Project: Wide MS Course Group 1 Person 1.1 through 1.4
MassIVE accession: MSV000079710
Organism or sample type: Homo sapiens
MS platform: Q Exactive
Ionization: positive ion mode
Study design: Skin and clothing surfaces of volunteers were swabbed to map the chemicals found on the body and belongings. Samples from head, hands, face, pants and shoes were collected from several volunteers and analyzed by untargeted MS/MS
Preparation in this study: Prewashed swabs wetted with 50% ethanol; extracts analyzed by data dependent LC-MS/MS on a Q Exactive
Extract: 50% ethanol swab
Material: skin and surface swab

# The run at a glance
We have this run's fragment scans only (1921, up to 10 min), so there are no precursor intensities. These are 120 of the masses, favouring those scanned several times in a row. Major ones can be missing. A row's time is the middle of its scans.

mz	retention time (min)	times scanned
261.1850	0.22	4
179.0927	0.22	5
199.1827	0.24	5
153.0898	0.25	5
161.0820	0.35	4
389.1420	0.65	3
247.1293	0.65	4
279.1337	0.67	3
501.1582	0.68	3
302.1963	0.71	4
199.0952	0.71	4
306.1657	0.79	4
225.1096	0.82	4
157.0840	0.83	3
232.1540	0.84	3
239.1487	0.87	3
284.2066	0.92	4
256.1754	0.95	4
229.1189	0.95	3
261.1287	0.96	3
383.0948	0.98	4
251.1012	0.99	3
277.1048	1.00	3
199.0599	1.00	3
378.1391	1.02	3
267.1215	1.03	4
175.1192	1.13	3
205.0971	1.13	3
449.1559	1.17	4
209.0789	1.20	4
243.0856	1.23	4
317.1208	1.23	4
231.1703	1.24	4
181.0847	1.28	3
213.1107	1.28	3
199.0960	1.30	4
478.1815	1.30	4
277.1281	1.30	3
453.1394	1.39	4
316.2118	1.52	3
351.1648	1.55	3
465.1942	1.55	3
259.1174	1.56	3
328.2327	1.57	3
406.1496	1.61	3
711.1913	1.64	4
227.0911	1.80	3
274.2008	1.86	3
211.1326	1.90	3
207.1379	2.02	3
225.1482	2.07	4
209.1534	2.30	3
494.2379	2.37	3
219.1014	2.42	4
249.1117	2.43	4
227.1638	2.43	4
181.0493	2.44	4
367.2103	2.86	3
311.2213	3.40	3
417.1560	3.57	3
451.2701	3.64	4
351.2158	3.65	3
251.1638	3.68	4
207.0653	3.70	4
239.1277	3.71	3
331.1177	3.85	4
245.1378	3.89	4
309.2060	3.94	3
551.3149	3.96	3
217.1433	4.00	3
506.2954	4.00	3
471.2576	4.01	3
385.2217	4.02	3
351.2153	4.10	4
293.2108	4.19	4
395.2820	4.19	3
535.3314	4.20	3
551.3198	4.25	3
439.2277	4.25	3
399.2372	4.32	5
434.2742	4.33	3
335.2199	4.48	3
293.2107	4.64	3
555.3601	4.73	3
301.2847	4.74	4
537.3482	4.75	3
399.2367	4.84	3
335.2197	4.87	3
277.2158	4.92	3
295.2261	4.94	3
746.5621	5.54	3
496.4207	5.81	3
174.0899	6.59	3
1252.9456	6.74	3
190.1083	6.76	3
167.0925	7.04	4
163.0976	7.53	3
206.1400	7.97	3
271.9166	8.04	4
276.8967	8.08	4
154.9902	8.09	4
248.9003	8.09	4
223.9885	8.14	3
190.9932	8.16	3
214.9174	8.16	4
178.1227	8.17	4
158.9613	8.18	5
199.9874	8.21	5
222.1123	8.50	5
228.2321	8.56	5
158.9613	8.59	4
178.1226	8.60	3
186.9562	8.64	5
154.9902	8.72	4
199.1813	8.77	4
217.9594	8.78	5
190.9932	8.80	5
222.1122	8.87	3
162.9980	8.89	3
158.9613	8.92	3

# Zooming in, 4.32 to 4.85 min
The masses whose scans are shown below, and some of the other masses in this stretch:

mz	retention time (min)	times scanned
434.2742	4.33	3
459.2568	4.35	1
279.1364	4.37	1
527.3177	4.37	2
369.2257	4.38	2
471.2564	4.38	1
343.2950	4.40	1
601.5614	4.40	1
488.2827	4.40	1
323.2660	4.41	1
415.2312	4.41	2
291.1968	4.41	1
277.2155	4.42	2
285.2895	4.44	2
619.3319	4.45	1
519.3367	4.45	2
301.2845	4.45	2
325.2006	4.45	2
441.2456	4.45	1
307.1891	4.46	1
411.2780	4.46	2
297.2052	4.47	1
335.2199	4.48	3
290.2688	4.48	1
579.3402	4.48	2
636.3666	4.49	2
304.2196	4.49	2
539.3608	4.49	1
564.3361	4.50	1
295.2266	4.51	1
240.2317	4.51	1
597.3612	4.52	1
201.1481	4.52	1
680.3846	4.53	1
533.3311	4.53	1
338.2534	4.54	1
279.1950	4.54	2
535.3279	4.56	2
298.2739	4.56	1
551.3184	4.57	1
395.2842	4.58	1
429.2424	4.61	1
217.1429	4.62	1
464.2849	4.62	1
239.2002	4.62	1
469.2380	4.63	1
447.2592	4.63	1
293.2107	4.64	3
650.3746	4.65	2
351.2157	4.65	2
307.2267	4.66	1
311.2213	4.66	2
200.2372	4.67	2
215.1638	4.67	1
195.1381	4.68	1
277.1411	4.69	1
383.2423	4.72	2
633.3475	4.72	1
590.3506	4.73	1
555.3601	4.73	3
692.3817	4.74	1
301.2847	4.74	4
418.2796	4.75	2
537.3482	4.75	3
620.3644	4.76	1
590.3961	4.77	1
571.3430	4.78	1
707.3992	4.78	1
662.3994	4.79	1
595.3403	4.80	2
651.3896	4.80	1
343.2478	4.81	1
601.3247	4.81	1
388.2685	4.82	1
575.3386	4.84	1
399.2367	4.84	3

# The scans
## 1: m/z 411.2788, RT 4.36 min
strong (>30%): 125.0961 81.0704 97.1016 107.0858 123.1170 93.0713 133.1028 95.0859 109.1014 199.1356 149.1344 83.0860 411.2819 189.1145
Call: Small ions: 125.0961 C8H13O+, 123.1170 C9H15+, 109.1014 C8H13+, 107.0858 C8H11+, 97.1016 C7H13+, 95.0859 C7H11+, 83.0860 C6H11+, 81.0704 C6H9+. Tentative formulas, best first: C26H36FN2O+ 0.20. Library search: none.

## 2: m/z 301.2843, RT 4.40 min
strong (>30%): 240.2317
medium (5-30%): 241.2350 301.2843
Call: [M+H]+ of C17H36N2O2; probably lauramidopropyl dimethylamine oxide, CCCCCCCCCCCC(=O)NCCC[N+](C)(C)[O-] or a near isomer. Class: Fatty Acyls.
Peak formulas, by exact mass:
301.2843 C17H37N2O2+ (precursor)
240.2317 C15H30NO+ loss of C2H7NO

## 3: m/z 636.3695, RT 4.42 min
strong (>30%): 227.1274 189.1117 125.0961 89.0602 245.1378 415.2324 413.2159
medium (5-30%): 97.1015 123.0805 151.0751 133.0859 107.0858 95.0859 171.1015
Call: Small ions: 171.1015 C9H15O3+, 133.0859 C6H13O3+, 125.0961 C8H13O+, 123.0805 C8H11O+, 107.0858 C8H11+, 97.1015 C7H13+, 95.0859 C7H11+, 89.0602 C4H9O2+. Tentative formulas, best first: C29H54N3O12+ 0.23. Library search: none.

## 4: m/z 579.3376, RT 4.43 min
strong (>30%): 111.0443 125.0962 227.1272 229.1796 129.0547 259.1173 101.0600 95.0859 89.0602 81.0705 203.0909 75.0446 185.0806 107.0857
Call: Tentative formulas, best first: C28H51O12+ 0.65. The first would be C28H50O12 as [M+H]+. If C28H51O12+: assigned product ions: 259.1173 C12H19O6+, 229.1796 C13H25O3+, 227.1272 C12H19O4+, 203.0909 C9H15O5+, 185.0806 C9H13O4+, 129.0547 C6H9O3+, 125.0962 C8H13O+, 111.0443 C6H7O2+, 107.0857 C8H11+, 101.0600 C5H9O2+, 95.0859 C7H11+, 89.0602 C4H9O2+, 81.0705 C6H9+, 75.0446 C3H7O2+. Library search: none.

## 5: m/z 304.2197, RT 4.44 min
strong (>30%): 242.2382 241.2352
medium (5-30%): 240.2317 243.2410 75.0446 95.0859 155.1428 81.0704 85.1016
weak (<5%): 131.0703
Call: Small ions: 95.0859 C7H11+, 85.1016 C6H13+, 81.0704 C6H9+, 75.0446 C3H7O2+. No confident formula. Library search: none.

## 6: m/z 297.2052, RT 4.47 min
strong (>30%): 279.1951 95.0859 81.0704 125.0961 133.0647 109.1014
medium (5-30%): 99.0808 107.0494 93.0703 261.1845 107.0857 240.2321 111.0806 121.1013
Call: The ion is C17H29O4+.
Peak formulas, by exact mass:
279.1951 C17H27O3+ loss of H2O
261.1845 C17H25O2+ loss of 2 H2O
133.0647 C9H9O+
125.0961 C8H13O+
121.1013 C9H13+
111.0806 C7H11O+
109.1014 C8H13+
107.0857 C8H11+
107.0494 C7H7O+
99.0808 C6H11O+
95.0859 C7H11+
93.0703 C7H9+
81.0704 C6H9+

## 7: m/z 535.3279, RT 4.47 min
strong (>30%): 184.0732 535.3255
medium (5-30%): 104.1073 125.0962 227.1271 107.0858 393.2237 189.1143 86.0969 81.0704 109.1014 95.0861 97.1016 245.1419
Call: Small ions: 125.0962 C8H13O+, 109.1014 C8H13+, 107.0858 C8H11+, 104.1073 C5H14NO+, 97.1016 C7H13+, 95.0861 C7H11+, 86.0969 C5H12N+, 81.0704 C6H9+. No confident formula. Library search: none.

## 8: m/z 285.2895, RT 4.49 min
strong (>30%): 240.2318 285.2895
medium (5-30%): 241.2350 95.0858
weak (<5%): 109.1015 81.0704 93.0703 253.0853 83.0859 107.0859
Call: [M+H]+ of C17H36N2O; probably N-[3-(Dimethylamino)propyl]dodecanamide, CCCCCCCCCCCC(=O)NCCCN(C)C or a near isomer. Class: Fatty Acyls.
Peak formulas, by exact mass:
285.2895 C17H37N2O+ (precursor)
240.2318 C15H30NO+ loss of C2H7N
109.1015 C8H13+
95.0858 C7H11+
93.0703 C7H9+
81.0704 C6H9+

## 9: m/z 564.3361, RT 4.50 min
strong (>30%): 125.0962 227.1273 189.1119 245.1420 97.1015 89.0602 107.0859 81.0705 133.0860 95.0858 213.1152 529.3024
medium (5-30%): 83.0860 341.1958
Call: The ion is C27H50NO11+.
Peak formulas, by exact mass:
529.3024 C27H45O10+ loss of H2O + NH3
341.1958 C18H29O6+
245.1420 C15H19NO2+•
227.1273 C12H19O4+
213.1152 C14H15NO+•
189.1119 C9H17O4+
133.0860 C6H13O3+
125.0962 C8H13O+
107.0859 C8H11+
97.1015 C7H13+
95.0858 C7H11+
89.0602 C4H9O2+
83.0860 C6H11+
81.0705 C6H9+

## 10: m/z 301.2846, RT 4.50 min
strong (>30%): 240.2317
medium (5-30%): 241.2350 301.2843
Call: [M+H]+ of C17H36N2O2; probably lauramidopropyl dimethylamine oxide, CCCCCCCCCCCC(=O)NCCC[N+](C)(C)[O-] or a near isomer. Class: Fatty Acyls.
Peak formulas, by exact mass:
301.2843 C17H37N2O2+ (precursor)
240.2317 C15H30NO+ loss of C2H7NO

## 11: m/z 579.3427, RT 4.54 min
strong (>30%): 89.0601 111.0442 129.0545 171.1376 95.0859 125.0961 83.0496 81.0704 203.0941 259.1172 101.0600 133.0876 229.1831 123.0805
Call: Small ions: 129.0545 C6H9O3+, 125.0961 C8H13O+, 123.0805 C8H11O+, 111.0442 C6H7O2+, 101.0600 C5H9O2+, 95.0859 C7H11+, 89.0601 C4H9O2+, 83.0496 C5H7O+, 81.0704 C6H9+. No confident formula. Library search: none.

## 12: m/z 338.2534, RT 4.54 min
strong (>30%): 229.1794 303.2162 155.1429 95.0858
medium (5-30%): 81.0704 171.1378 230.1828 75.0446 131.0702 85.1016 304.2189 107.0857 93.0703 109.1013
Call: Tentatively [3-(2,3-dihydroxypropoxy)-2-hydroxypropyl] decanoate, CCCCCCCCCC(=O)OCC(O)COCC(O)CO (C16H32O6, [M+NH4]+).
Possible structures for C16H32O6 [M+NH4]+ (probability):
[3-(2,3-dihydroxypropoxy)-2-hydroxypropyl] decanoate, CCCCCCCCCC(=O)OCC(O)COCC(O)CO: 0.51
[2-(2,3-dihydroxypropoxy)-3-hydroxypropyl] decanoate, CCCCCCCCCC(=O)OCC(CO)OCC(O)CO: 0.04
other: 0.45
Peak formulas, by exact mass:
303.2162 C16H31O5+ loss of H2O + NH3
229.1794 C13H25O3+
171.1378 C10H19O2+
155.1429 C10H19O+
131.0702 C6H11O3+
109.1013 C8H13+
107.0857 C8H11+
95.0858 C7H11+
93.0703 C7H9+
85.1016 C6H13+
81.0704 C6H9+
75.0446 C3H7O2+

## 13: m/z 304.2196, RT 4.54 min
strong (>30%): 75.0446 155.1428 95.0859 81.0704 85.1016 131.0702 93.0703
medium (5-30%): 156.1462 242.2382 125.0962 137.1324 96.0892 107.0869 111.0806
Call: Small ions: 95.0859 C7H11+, 93.0703 C7H9+, 85.1016 C6H13+, 81.0704 C6H9+, 75.0446 C3H7O2+. No confident formula. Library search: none.

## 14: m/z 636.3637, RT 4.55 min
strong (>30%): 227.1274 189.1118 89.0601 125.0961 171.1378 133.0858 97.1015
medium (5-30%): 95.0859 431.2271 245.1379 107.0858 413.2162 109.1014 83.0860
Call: Small ions: 171.1378 C10H19O2+, 133.0858 C6H13O3+, 125.0961 C8H13O+, 109.1014 C8H13+, 107.0858 C8H11+, 97.1015 C7H13+, 95.0859 C7H11+, 89.0601 C4H9O2+, 83.0860 C6H11+. No confident formula. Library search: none.

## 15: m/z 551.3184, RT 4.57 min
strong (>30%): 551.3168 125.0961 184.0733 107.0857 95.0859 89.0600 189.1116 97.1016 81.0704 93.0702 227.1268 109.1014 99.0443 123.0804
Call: Small ions: 125.0961 C8H13O+, 123.0804 C8H11O+, 109.1014 C8H13+, 107.0857 C8H11+, 99.0443 C5H7O2+, 97.1016 C7H13+, 95.0859 C7H11+, 93.0702 C7H9+, 89.0600 C4H9O2+, 81.0704 C6H9+. No confident formula. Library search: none.

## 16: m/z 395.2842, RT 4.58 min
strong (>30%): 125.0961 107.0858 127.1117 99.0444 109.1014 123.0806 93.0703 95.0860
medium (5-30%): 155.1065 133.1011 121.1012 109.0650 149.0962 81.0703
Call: Small ions: 155.1065 C9H15O2+, 149.0962 C10H13O+, 133.1011 C10H13+, 127.1117 C8H15O+, 125.0961 C8H13O+, 123.0806 C8H11O+, 121.1012 C9H13+, 109.1014 C8H13+, 109.0650 C7H9O+, 107.0858 C8H11+, 99.0444 C5H7O2+, 95.0860 C7H11+, 93.0703 C7H9+, 81.0703 C6H9+. No confident formula. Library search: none.

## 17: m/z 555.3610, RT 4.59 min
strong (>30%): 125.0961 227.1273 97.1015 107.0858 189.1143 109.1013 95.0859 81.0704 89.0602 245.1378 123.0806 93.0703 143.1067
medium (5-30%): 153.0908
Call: Small ions: 143.1067 C8H15O2+, 125.0961 C8H13O+, 123.0806 C8H11O+, 109.1013 C8H13+, 107.0858 C8H11+, 97.1015 C7H13+, 95.0859 C7H11+, 93.0703 C7H9+, 89.0602 C4H9O2+, 81.0704 C6H9+. Tentative formulas, best first: C27H52N2NaO8+ 0.19. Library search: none.

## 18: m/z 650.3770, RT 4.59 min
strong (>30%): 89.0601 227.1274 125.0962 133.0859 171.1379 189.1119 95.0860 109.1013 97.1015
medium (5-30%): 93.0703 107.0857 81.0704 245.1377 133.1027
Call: Small ions: 171.1379 C10H19O2+, 133.0859 C6H13O3+, 125.0962 C8H13O+, 109.1013 C8H13+, 107.0857 C8H11+, 97.1015 C7H13+, 95.0860 C7H11+, 93.0703 C7H9+, 89.0601 C4H9O2+, 81.0704 C6H9+. No confident formula. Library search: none.

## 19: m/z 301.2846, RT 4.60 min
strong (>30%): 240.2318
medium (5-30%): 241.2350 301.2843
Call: [M+H]+ of C17H36N2O2; probably lauramidopropyl dimethylamine oxide, CCCCCCCCCCCC(=O)NCCC[N+](C)(C)[O-] or a near isomer. Class: Fatty Acyls.
Peak formulas, by exact mass:
301.2843 C17H37N2O2+ (precursor)
240.2318 C15H30NO+ loss of C2H7NO

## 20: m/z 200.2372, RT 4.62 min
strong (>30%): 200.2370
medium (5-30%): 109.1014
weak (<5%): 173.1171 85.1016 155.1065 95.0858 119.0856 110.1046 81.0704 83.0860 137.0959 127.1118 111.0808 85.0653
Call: Ion formula probably C13H30N+.

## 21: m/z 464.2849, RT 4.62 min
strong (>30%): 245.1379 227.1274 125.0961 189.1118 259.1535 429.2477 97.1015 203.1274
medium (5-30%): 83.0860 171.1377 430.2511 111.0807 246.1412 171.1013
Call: C22H42NO9+; most likely C22H38O9 as [M+NH4]+. No structure assigned.
Possible structures for C22H38O9 [M+NH4]+ (probability):
COC(=O)CCCCCCCC(=O)OCC(O)COC(=O)CCCCCCCC(=O)O (in silico): 0.05
COC(=O)CCCCCCCC(=O)OC(CO)COC(=O)CCCCCCCC(=O)O (in silico): 0.04
COC(=O)CCCCCCCC(=O)OCC(CO)OC(=O)CCCCCCCC(=O)O (in silico): 0.04
other: 0.87
Peak formulas, by exact mass:
429.2477 C22H37O8+ loss of H2O + NH3
259.1535 C13H23O5+
245.1379 C12H21O5+
227.1274 C12H19O4+
203.1274 C10H19O4+
189.1118 C9H17O4+
171.1377 C10H19O2+
171.1013 C9H15O3+
125.0961 C8H13O+
111.0807 C7H11O+
97.1015 C7H13+
83.0860 C6H11+

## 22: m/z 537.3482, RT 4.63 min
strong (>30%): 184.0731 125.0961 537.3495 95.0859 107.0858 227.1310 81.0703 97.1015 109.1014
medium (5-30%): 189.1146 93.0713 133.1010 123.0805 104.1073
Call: Small ions: 133.1010 C10H13+, 125.0961 C8H13O+, 123.0805 C8H11O+, 109.1014 C8H13+, 107.0858 C8H11+, 104.1073 C5H14NO+, 97.1015 C7H13+, 95.0859 C7H11+, 81.0703 C6H9+. No confident formula. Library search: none.

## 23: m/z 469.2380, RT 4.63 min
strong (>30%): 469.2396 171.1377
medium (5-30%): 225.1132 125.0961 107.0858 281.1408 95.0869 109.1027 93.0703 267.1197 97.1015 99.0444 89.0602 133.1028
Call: Ion formula probably C22H38NaO9+.
Peak formulas, by exact mass:
469.2396 C22H38NaO9+ (precursor)
267.1197 C12H20NaO5+
225.1132 C12H17O4+
171.1377 C10H19O2+
125.0961 C8H13O+
107.0858 C8H11+
99.0444 C5H7O2+
97.1015 C7H13+
93.0703 C7H9+
89.0602 C4H9O2+

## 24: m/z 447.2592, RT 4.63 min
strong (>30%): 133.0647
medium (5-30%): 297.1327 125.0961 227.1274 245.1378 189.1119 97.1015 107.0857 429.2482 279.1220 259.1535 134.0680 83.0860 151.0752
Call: Ion formula probably C22H39O9+. This ion alone may not settle the call.
Peak formulas, by exact mass:
429.2482 C22H37O8+ loss of H2O
259.1535 C13H23O5+
245.1378 C12H21O5+
227.1274 C12H19O4+
189.1119 C9H17O4+
151.0752 C9H11O2+
133.0647 C9H9O+
125.0961 C8H13O+
107.0857 C8H11+
97.1015 C7H13+
83.0860 C6H11+

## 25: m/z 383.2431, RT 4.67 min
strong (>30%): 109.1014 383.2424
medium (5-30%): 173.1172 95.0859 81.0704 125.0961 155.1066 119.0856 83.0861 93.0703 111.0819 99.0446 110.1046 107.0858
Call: Ion formula probably C21H35O6+.
Peak formulas, by exact mass:
383.2424 C21H35O6+ (precursor)
173.1172 C9H17O3+
155.1066 C9H15O2+
125.0961 C8H13O+
119.0856 C9H11+
109.1014 C8H13+
107.0858 C8H11+
99.0446 C5H7O2+
95.0859 C7H11+
93.0703 C7H9+
83.0861 C6H11+
81.0704 C6H9+

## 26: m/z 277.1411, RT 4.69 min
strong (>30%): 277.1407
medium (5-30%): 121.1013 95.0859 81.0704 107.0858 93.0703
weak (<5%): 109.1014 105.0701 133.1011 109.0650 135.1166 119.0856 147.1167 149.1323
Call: C14H22NaO4+; most likely C14H22O4 as [M+Na]+. No structure assigned. This ion alone may not settle the call.
Peak formulas, by exact mass:
277.1407 C14H22NaO4+ (precursor)
149.1323 C11H17+
147.1167 C11H15+
135.1166 C10H15+
133.1011 C10H13+
121.1013 C9H13+
119.0856 C9H11+
109.1014 C8H13+
109.0650 C7H9O+
107.0858 C8H11+
105.0701 C8H9+
95.0859 C7H11+
93.0703 C7H9+
81.0704 C6H9+

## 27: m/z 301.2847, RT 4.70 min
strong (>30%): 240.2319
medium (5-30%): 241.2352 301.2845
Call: [M+H]+ of C17H36N2O2; probably lauramidopropyl dimethylamine oxide, CCCCCCCCCCCC(=O)NCCC[N+](C)(C)[O-] or a near isomer.
Peak formulas, by exact mass:
301.2845 C17H37N2O2+ (precursor)
240.2319 C15H30NO+ loss of C2H7NO

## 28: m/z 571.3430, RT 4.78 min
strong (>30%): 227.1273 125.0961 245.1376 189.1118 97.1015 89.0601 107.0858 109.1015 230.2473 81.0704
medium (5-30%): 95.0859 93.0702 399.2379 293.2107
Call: Ion formula probably C26H47N6O8+. This spectrum alone may not be enough to confirm it.
Possible structures for C26H46N6O8 [M+H]+ (probability):
CC(C)C(N)C(=O)NC(C(=O)NC(CCC(=O)O)C(=O)N1CCCC1C(=O)NC(CCCCN)C(=O)O)C(C)C (in silico): 0.10
other: 0.90
Peak formulas, by exact mass:
399.2379 C21H35O7+
293.2107 C18H29O3+
245.1376 C12H21O5+
230.2473 C14H32NO+
227.1273 C12H19O4+
189.1118 C9H17O4+
125.0961 C8H13O+
109.1015 C8H13+
107.0858 C8H11+
97.1015 C7H13+
95.0859 C7H11+
93.0702 C7H9+
89.0601 C4H9O2+
81.0704 C6H9+

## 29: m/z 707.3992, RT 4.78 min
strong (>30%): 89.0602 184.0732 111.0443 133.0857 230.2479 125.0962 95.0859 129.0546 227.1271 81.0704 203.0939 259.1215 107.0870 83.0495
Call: Small ions: 133.0857 C6H13O3+, 129.0546 C6H9O3+, 125.0962 C8H13O+, 111.0443 C6H7O2+, 95.0859 C7H11+, 89.0602 C4H9O2+, 83.0495 C5H7O+, 81.0704 C6H9+. No confident formula. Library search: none.

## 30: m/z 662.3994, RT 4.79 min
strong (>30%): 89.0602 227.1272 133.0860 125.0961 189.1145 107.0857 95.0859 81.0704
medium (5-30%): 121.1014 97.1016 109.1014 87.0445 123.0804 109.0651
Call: Small ions: 133.0860 C6H13O3+, 125.0961 C8H13O+, 123.0804 C8H11O+, 121.1014 C9H13+, 109.1014 C8H13+, 109.0651 C7H9O+, 107.0857 C8H11+, 97.1016 C7H13+, 95.0859 C7H11+, 89.0602 C4H9O2+, 87.0445 C4H7O2+, 81.0704 C6H9+. No confident formula. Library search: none.

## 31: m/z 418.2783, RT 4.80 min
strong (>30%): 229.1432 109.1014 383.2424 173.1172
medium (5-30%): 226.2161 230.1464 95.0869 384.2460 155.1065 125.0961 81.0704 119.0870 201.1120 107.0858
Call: The ion is C21H40NO7+.
Peak formulas, by exact mass:
383.2424 C21H35O6+ loss of H2O + NH3
229.1432 C12H21O4+
226.2161 C14H28NO+
201.1120 C10H17O4+
173.1172 C9H17O3+
155.1065 C9H15O2+
125.0961 C8H13O+
109.1014 C8H13+
107.0858 C8H11+
81.0704 C6H9+

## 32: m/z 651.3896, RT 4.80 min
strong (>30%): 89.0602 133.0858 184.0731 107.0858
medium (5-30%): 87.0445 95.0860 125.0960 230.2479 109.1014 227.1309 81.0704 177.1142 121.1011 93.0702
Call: Small ions: 133.0858 C6H13O3+, 125.0960 C8H13O+, 121.1011 C9H13+, 109.1014 C8H13+, 107.0858 C8H11+, 95.0860 C7H11+, 93.0702 C7H9+, 89.0602 C4H9O2+, 87.0445 C4H7O2+, 81.0704 C6H9+. No confident formula. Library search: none.

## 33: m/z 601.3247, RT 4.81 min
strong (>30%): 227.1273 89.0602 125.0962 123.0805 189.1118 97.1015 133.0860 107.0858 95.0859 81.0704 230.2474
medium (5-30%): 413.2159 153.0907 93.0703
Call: Small ions: 133.0860 C6H13O3+, 125.0962 C8H13O+, 123.0805 C8H11O+, 107.0858 C8H11+, 97.1015 C7H13+, 95.0859 C7H11+, 93.0703 C7H9+, 89.0602 C4H9O2+, 81.0704 C6H9+. No confident formula. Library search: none.

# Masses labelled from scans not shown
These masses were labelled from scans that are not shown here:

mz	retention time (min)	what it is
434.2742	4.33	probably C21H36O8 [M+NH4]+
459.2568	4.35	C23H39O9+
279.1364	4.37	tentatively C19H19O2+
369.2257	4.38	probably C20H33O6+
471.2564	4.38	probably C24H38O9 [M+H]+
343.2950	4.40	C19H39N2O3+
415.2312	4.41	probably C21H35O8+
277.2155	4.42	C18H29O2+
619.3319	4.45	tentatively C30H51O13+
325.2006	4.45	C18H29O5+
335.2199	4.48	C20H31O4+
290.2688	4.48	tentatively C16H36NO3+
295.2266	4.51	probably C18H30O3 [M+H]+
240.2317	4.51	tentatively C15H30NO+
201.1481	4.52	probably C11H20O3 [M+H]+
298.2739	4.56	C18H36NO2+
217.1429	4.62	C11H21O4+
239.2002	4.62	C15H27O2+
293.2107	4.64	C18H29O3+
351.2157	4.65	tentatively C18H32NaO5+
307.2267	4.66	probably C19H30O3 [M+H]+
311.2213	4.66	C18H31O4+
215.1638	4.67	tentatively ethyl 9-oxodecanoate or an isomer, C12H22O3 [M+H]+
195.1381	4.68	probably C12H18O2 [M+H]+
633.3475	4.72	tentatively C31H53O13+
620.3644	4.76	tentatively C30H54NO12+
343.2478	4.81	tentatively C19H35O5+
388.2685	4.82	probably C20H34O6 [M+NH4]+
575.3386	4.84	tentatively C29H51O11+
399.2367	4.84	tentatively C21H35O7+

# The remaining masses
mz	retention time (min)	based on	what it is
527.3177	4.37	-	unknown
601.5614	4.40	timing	probably [2M+H]+ of the molecule that gives 301.2845 (likely lauramidopropyl dimethylamine oxide or an isomer), usually a lab contaminant
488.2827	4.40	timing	probably [M+NH4]+ of the molecule that gives 471.2564 (C24H38O9)
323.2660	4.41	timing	probably [M+Na]+ of the molecule that gives 301.2845 (likely lauramidopropyl dimethylamine oxide or an isomer), usually a lab contaminant
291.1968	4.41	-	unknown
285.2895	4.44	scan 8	likely N-[3-(Dimethylamino)propyl]dodecanamide or an isomer, C17H36N2O [M+H]+, usually a lab contaminant
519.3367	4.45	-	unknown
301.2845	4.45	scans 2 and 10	likely lauramidopropyl dimethylamine oxide or an isomer, C17H36N2O2 [M+H]+, usually a lab contaminant
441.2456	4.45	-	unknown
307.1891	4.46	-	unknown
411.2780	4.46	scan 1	unknown
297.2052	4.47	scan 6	C17H29O4+
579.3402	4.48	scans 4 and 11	unknown
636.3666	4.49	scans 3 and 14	unknown
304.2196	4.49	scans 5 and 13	unknown
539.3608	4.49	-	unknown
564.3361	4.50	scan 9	C27H50NO11+
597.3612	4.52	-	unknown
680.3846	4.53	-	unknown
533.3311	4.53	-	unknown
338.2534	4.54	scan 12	tentatively [3-(2,3-dihydroxypropoxy)-2-hydroxypropyl] decanoate, C16H32O6 [M+NH4]+
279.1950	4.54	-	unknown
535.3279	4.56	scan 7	unknown
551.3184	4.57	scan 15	unknown
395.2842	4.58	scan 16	unknown
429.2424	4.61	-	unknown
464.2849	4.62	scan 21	probably C22H38O9 [M+NH4]+
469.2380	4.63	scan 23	tentatively C22H38NaO9+
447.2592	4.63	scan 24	tentatively C22H39O9+
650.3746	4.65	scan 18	unknown
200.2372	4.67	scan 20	tentatively C13H30N+
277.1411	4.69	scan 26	probably C14H22O4 [M+Na]+
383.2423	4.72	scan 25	tentatively C21H35O6+
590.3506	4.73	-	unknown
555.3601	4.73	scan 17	unknown
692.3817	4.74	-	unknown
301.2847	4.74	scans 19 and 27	likely lauramidopropyl dimethylamine oxide or an isomer, C17H36N2O2 [M+H]+, usually a lab contaminant
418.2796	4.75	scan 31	C21H40NO7+
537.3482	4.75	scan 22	unknown
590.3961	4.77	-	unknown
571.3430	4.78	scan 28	tentatively C26H47N6O8+
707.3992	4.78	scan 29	unknown
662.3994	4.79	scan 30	unknown
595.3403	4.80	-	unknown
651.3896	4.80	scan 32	unknown
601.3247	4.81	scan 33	unknown

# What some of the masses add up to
- At 4.38 min, 2 masses probably come from one molecule, C24H38O9: 471.2564 [M+H]+ and 488.2827 [M+NH4]+.
- At 4.45 min, 3 masses probably come from one molecule, likely lauramidopropyl dimethylamine oxide or an isomer (C17H36N2O2), usually a lab contaminant: 301.2845 [M+H]+, 323.2660 [M+Na]+ and 601.5614 [2M+H]+.